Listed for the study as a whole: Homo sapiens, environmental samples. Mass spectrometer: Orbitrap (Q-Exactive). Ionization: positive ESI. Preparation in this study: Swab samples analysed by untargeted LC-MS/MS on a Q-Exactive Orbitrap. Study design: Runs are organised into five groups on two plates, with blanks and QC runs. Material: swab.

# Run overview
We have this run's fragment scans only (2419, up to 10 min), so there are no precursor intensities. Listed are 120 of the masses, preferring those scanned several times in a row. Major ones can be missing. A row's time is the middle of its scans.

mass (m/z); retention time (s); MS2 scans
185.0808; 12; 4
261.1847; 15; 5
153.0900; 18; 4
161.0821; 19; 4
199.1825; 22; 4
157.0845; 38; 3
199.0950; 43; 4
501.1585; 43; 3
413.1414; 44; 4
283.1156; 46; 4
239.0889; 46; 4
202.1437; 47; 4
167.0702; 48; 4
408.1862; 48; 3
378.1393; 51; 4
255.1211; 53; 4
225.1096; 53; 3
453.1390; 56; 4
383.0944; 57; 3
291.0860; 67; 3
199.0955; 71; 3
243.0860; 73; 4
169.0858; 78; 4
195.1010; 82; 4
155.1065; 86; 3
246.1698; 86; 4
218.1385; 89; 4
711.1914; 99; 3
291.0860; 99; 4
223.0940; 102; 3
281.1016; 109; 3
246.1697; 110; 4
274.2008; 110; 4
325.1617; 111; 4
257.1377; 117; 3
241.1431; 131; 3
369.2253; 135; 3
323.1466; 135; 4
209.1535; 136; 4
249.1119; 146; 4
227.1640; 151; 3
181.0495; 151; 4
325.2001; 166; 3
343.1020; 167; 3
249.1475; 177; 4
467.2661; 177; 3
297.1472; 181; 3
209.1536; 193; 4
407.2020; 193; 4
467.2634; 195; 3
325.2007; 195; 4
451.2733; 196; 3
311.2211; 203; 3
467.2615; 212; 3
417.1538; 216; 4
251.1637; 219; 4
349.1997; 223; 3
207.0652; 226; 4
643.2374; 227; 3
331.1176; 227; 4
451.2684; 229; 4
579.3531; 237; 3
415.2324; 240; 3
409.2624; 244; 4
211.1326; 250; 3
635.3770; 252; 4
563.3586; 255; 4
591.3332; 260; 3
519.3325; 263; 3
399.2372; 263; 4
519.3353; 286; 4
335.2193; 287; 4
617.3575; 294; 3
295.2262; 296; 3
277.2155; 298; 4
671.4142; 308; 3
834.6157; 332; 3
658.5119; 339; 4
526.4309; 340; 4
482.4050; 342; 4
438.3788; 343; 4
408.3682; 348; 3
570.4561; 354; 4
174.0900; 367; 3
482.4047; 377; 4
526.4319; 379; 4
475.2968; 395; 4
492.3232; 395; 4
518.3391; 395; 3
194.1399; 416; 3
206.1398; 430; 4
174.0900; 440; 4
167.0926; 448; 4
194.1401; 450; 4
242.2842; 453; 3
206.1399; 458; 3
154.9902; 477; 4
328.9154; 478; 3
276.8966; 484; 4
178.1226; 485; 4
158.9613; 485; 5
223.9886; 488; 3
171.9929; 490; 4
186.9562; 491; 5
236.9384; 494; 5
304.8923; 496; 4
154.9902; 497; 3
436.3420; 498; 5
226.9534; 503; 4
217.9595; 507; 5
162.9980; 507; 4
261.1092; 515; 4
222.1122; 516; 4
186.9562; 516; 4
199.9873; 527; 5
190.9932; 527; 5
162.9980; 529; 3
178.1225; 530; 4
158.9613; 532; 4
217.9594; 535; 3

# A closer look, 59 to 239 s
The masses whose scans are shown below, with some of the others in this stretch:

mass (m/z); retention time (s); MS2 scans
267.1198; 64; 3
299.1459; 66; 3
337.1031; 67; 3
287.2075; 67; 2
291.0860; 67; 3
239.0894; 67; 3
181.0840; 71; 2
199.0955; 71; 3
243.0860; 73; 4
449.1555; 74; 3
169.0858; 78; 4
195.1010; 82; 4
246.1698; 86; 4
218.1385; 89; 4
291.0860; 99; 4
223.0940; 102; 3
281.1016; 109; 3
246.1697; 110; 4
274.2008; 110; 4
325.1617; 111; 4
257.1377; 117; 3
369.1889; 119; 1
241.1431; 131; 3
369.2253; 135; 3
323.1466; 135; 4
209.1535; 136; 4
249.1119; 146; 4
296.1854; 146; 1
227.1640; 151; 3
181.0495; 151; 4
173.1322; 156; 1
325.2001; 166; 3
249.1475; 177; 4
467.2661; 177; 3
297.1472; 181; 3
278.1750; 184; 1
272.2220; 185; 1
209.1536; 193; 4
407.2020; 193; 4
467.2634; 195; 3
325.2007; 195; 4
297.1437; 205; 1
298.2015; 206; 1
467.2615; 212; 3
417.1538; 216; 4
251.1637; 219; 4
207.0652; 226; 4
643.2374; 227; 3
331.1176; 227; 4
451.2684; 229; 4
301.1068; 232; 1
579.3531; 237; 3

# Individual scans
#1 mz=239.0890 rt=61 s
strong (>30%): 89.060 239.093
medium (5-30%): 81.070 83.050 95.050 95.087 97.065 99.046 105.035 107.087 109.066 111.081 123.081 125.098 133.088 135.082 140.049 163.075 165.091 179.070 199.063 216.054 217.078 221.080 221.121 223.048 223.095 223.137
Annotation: Neutral losses: H2O to 221.080. Low-mass fragments fit 111.081 C7H11O+, 97.065 C6H9O+, 95.050 C6H7O+, 89.060 C4H9O2+, 81.070 C6H9+. Often a marker: 89.060 (polyethylene glycol unit); isomers are possible.

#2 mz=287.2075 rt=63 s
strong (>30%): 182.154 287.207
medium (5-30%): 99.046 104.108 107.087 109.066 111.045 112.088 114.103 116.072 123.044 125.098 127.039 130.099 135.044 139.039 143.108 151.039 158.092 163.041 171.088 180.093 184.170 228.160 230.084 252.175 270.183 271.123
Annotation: Tentative composition C13H27N4O3+. Confidence 0.57.
Fragment ions: 114.103 C5H12N3+; 123.044 C7H7O2+; 127.039 C6H7O3+; 135.044 C8H7O2+; 139.039 C7H7O3+; 151.039 C8H7O3+; 158.092 C6H12N3O2+; 171.088 C6H11N4O2+; 182.154 C11H20NO+; 184.170 C11H22NO+; 228.160 C12H22NO3+ (loss of CH5N3); 270.183 C13H24N3O3+ (loss of NH3); 287.207 C13H27N4O3+ precursor

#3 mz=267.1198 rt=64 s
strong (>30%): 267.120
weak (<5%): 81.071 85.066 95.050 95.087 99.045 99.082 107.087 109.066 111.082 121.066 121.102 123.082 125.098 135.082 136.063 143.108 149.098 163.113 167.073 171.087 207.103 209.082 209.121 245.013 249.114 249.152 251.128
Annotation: C12H20NaO5+; most likely C12H20O5 as [M+Na]+. No structure assigned.

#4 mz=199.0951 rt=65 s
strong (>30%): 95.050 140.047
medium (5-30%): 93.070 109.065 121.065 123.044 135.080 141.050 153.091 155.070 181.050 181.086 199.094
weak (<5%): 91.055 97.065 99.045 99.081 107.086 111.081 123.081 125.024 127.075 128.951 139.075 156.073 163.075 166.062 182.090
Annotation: Tentative composition C10H15O4+. This scan alone may not settle the call. Confidence 0.86.
Fragment ions: 93.070 C7H9+; 95.050 C6H7O+; 99.045 C5H7O2+; 99.081 C6H11O+; 109.065 C7H9O+ (loss of C3H6O3); 111.081 C7H11O+ (loss of C3H4O3); 121.065 C8H9O+ (loss of C2H6O3); 123.044 C7H7O2+ (loss of C3H8O2); 139.075 C8H11O2+ (loss of C2H4O2); 140.047 C7H8O3+•; 155.070 C8H11O3+ (loss of C2H4O); 181.086 C10H13O3+ (loss of H2O); 199.094 C10H15O4+ precursor

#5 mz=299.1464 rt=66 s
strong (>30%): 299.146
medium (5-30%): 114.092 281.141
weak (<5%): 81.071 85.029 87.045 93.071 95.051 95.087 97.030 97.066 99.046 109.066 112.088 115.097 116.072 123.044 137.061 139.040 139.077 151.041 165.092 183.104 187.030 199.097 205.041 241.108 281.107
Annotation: Tentative composition C13H24NaO6+. This scan alone may not settle the call.

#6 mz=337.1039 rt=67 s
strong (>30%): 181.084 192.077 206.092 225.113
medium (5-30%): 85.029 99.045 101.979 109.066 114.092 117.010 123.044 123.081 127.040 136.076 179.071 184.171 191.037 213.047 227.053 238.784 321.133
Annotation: Low-mass fragments fit 136.076 C8H10NO+, 114.092 C6H12NO+.

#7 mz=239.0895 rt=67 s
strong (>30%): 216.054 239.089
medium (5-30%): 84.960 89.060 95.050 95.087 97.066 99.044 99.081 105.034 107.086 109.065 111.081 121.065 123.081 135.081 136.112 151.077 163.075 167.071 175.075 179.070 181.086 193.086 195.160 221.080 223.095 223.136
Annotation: Neutral losses: H2O to 221.080. Low-mass fragments fit 111.081 C7H11O+, 109.065 C7H9O+, 107.086 C8H11+, 99.081 C6H11O+, 99.044 C5H7O2+, 95.050 C6H7O+, 89.060 C4H9O2+. Often a marker: 89.060 (polyethylene glycol unit); isomers are possible.

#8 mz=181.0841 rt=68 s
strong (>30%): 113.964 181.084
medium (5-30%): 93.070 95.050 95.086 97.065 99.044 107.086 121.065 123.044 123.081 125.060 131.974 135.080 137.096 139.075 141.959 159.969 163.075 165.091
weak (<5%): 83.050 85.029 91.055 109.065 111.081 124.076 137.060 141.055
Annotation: Tentative composition C8H14NaO3+. This spectrum alone may not be enough to confirm it. Confidence 0.72.
Fragment ions: 83.050 C5H7O+ (loss of C3H7NaO2); 85.029 C4H5O2+ (loss of C4H9NaO); 91.055 C7H7+; 93.070 C7H9+; 95.050 C6H7O+; 95.086 C7H11+ (loss of CH3NaO3); 97.065 C6H9O+ (loss of C2H5NaO2); 99.044 C5H7O2+ (loss of C3H7NaO); 107.086 C8H11+; 109.065 C7H9O+; 111.081 C7H11O+ (loss of CH3NaO2); 121.065 C8H9O+; 125.060 C7H9O2+; 139.075 C8H11O2+; 181.084 C8H14NaO3+ precursor

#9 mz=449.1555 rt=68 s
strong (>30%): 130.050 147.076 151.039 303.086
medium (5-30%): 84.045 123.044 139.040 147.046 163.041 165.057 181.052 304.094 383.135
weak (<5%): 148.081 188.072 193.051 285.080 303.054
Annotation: C21H25N2O9+; most likely C21H24N2O9 as [M+H]+. No structure assigned. Confidence 0.88.
Fragment ions: 84.045 C4H6NO+; 123.044 C7H7O2+; 130.050 C5H8NO3+; 147.076 C5H11N2O3+; 151.039 C8H7O3+; 303.086 C16H15O6+; 304.094 C16H16O6+•; 383.135 C18H23O9+ (loss of C3H2N2)
Structure candidates for C21H24N2O9 [M+H]+, most likely first: 0.15 NC(=O)CCC(NCc1c(O)cc(O)c2c1OC(c1ccc(O)c(O)c1)C(O)C2)C(=O)O (in silico); 0.85 none of these

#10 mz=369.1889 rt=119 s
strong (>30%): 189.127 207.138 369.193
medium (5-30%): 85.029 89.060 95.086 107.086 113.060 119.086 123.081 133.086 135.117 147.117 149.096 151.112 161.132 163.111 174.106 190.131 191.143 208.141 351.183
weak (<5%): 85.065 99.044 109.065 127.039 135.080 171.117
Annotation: Tentative composition C19H29O7+. This ion alone may not settle the call. Confidence 0.72.
Fragment ions: 85.029 C4H5O2+; 85.065 C5H9O+; 89.060 C4H9O2+; 95.086 C7H11+; 99.044 C5H7O2+; 107.086 C8H11+; 109.065 C7H9O+; 113.060 C6H9O2+; 119.086 C9H11+; 127.039 C6H7O3+; 135.117 C10H15+; 147.117 C11H15+; 151.112 C10H15O+; 161.132 C12H17+; 163.111 C11H15O+; 171.117 C13H15+; 189.127 C13H17O+; 191.143 C13H19O+; 207.138 C13H19O2+; 369.193 C19H29O7+ precursor

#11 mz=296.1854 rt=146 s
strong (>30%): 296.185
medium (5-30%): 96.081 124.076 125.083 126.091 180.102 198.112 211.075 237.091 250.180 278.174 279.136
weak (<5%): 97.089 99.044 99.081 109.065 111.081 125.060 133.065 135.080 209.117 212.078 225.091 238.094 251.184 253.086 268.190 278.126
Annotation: Composition C16H26NO4+; not identified further. Confidence 0.98.
Fragment ions: 96.081 C6H10N+; 99.044 C5H7O2+; 99.081 C6H11O+; 109.065 C7H9O+; 111.081 C7H11O+; 124.076 C7H10NO+; 125.060 C7H9O2+; 126.091 C7H12NO+; 133.065 C9H9O+; 180.102 C10H14NO2+; 198.112 C10H16NO3+ (loss of C6H10O); 209.117 C12H17O3+ (loss of C4H9NO); 250.180 C15H24NO2+ (loss of CH2O2); 268.190 C15H26NO3+ (loss of CO); 278.174 C16H24NO3+ (loss of H2O); 296.185 C16H26NO4+ precursor

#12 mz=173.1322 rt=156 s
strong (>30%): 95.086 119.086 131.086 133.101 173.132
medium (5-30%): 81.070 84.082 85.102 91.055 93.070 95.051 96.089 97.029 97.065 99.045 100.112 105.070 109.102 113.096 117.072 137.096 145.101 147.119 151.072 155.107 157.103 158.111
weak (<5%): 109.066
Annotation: Composition C13H17+; not identified further. Confidence 0.99.
Fragment ions: 81.070 C6H9+ (loss of C7H8); 85.102 C6H13+ (loss of C7H4); 91.055 C7H7+ (loss of C6H10); 93.070 C7H9+ (loss of C6H8); 95.086 C7H11+ (loss of C6H6); 105.070 C8H9+ (loss of C5H8); 109.102 C8H13+ (loss of C5H4); 119.086 C9H11+ (loss of C4H6); 131.086 C10H11+ (loss of C3H6); 145.101 C11H13+ (loss of C2H4); 173.132 C13H17+ precursor

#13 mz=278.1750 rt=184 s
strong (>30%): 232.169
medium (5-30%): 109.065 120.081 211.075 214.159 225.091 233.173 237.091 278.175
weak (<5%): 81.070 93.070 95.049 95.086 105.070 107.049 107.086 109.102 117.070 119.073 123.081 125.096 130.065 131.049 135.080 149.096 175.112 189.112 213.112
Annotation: C16H24NO3+; most likely C16H23NO3 as [M+H]+. No structure assigned. Confidence 0.98. Likely class: Carboxylic acids and derivatives.
Fragment ions: 95.086 C7H11+; 109.065 C7H9O+; 120.081 C8H10N+; 214.159 C15H20N+ (loss of CH2O2 + H2O); 232.169 C15H22NO+ (loss of CH2O2); 278.175 C16H24NO3+ precursor

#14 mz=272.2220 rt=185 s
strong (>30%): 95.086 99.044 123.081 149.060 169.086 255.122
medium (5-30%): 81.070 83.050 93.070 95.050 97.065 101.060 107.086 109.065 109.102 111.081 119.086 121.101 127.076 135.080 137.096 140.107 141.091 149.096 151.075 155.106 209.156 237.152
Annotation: Composition C15H30NO3+; not identified further. Confidence 0.99.
Fragment ions: 81.070 C6H9+; 83.050 C5H7O+; 93.070 C7H9+; 95.050 C6H7O+; 95.086 C7H11+; 97.065 C6H9O+; 99.044 C5H7O2+; 101.060 C5H9O2+; 107.086 C8H11+; 109.065 C7H9O+; 109.102 C8H13+; 111.081 C7H11O+; 119.086 C9H11+; 127.076 C7H11O2+; 137.096 C9H13O+; 141.091 C8H13O2+; 155.106 C9H15O2+

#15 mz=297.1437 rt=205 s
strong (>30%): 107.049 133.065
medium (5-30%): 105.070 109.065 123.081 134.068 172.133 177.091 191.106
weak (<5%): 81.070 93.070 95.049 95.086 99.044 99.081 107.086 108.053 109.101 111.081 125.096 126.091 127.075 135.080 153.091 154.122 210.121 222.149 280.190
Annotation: Level 4: C14H20N2O5 | [M+H]+.
Fragment ions: 105.070 C8H9+; 107.049 C7H7O+; 109.065 C7H9O+; 111.081 C7H11O+; 133.065 C9H9O+; 154.122 C9H16NO+; 172.133 C9H18NO2+; 177.091 C11H13O2+; 191.106 C12H15O2+

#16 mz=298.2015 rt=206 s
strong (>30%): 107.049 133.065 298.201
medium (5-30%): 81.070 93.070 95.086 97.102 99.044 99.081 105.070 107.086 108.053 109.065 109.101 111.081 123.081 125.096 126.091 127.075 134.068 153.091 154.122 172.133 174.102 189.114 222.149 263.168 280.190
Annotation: Composition C16H28NO4+; not identified further. Confidence 1.00.
Fragment ions: 81.070 C6H9+; 93.070 C7H9+; 95.086 C7H11+; 97.102 C7H13+; 99.044 C5H7O2+; 99.081 C6H11O+; 105.070 C8H9+; 107.049 C7H7O+; 107.086 C8H11+; 109.065 C7H9O+; 109.101 C8H13+; 111.081 C7H11O+; 127.075 C7H11O2+; 133.065 C9H9O+; 154.122 C9H16NO+; 172.133 C9H18NO2+; 222.149 C13H20NO2+ (loss of C3H8O2); 280.190 C16H26NO3+ (loss of H2O); 298.201 C16H28NO4+ precursor

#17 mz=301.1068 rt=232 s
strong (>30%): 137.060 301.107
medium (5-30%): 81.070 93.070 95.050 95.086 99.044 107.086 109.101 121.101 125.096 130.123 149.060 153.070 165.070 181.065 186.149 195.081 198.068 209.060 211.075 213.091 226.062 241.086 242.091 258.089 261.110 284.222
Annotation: Tentative composition C17H17O5+. Confidence 0.80.
Fragment ions: 81.070 C6H9+; 93.070 C7H9+; 95.050 C6H7O+; 95.086 C7H11+; 99.044 C5H7O2+; 107.086 C8H11+; 137.060 C8H9O2+; 149.060 C9H9O2+; 153.070 C12H9+; 165.070 C13H9+; 181.065 C13H9O+; 195.081 C14H11O+; 209.060 C14H9O2+ (loss of C3H8O3); 211.075 C14H11O2+ (loss of C3H6O3); 213.091 C14H13O2+ (loss of C3H4O3); 226.062 C14H10O3+•; 241.086 C15H13O3+ (loss of C2H4O2); 301.107 C17H17O5+ precursor
Structure candidates for C17H16O5 [M+H]+, most likely first: 0.08 2,3-bis(4-hydroxy-3-methoxyphenyl)prop-2-enal, COc1cc(C=C(C=O)c2ccc(O)c(OC)c2)ccc1O; 0.04 COc1cc(C=Cc2cc(C=O)c(O)c(OC)c2)ccc1O; 0.88 none of these

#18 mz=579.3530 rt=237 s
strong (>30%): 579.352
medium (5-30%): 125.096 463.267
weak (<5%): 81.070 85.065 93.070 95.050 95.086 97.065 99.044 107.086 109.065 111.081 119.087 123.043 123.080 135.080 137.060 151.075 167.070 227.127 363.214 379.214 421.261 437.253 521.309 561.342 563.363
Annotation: Tentative composition C32H51O9+. Confidence 0.64.
Fragment ions: 81.070 C6H9+; 85.065 C5H9O+; 93.070 C7H9+; 95.050 C6H7O+; 95.086 C7H11+; 97.065 C6H9O+; 99.044 C5H7O2+; 107.086 C8H11+; 109.065 C7H9O+; 111.081 C7H11O+; 137.060 C8H9O2+; 151.075 C9H11O2+; 167.070 C9H11O3+; 227.127 C12H19O4+; 421.261 C24H37O6+; 437.253 C24H37O7+; 463.267 C26H39O7+; 521.309 C29H45O8+ (loss of C3H6O); 561.342 C32H49O8+ (loss of H2O); 579.352 C32H51O9+ precursor

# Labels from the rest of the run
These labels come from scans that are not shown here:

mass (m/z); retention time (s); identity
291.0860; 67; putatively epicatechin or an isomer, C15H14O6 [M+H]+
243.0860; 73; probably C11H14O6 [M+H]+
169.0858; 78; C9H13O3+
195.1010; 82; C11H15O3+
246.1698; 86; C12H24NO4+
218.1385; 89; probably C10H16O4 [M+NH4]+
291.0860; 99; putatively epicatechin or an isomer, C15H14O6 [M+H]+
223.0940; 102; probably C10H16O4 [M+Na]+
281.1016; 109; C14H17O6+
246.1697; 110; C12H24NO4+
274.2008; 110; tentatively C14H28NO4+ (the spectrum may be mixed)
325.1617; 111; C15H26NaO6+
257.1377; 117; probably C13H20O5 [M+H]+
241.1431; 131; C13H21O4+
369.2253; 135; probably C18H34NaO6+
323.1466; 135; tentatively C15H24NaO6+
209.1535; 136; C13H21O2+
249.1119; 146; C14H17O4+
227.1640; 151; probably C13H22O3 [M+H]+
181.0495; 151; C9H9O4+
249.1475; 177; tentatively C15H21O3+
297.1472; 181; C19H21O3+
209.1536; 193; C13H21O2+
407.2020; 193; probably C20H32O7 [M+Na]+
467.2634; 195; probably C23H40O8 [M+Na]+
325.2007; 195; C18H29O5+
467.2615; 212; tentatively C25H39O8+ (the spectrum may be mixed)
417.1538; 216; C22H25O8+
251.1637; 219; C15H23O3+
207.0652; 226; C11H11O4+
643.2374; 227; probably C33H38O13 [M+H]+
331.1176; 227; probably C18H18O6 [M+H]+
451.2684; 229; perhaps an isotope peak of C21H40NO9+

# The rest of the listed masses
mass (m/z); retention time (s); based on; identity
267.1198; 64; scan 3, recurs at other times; probably C12H20O5 [M+Na]+ (perhaps background, or a peak's tail)
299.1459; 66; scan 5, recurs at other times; tentatively C13H24NaO6+ (perhaps background, or a peak's tail)
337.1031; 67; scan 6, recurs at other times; unassigned (perhaps background, or a peak's tail)
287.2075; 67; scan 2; tentatively C13H27N4O3+
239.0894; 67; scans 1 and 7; unassigned
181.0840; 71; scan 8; tentatively C8H14NaO3+
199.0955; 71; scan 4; tentatively C10H15O4+
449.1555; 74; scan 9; probably C21H24N2O9 [M+H]+
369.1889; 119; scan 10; tentatively C19H29O7+
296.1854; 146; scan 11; C16H26NO4+
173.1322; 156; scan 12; C13H17+
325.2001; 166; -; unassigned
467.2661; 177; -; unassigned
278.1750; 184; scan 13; probably C16H23NO3 [M+H]+
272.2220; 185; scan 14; C15H30NO3+
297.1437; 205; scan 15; probably C14H20N2O5 [M+H]+
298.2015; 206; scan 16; C16H28NO4+
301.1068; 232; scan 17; tentatively C17H17O5+
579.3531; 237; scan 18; tentatively C32H51O9+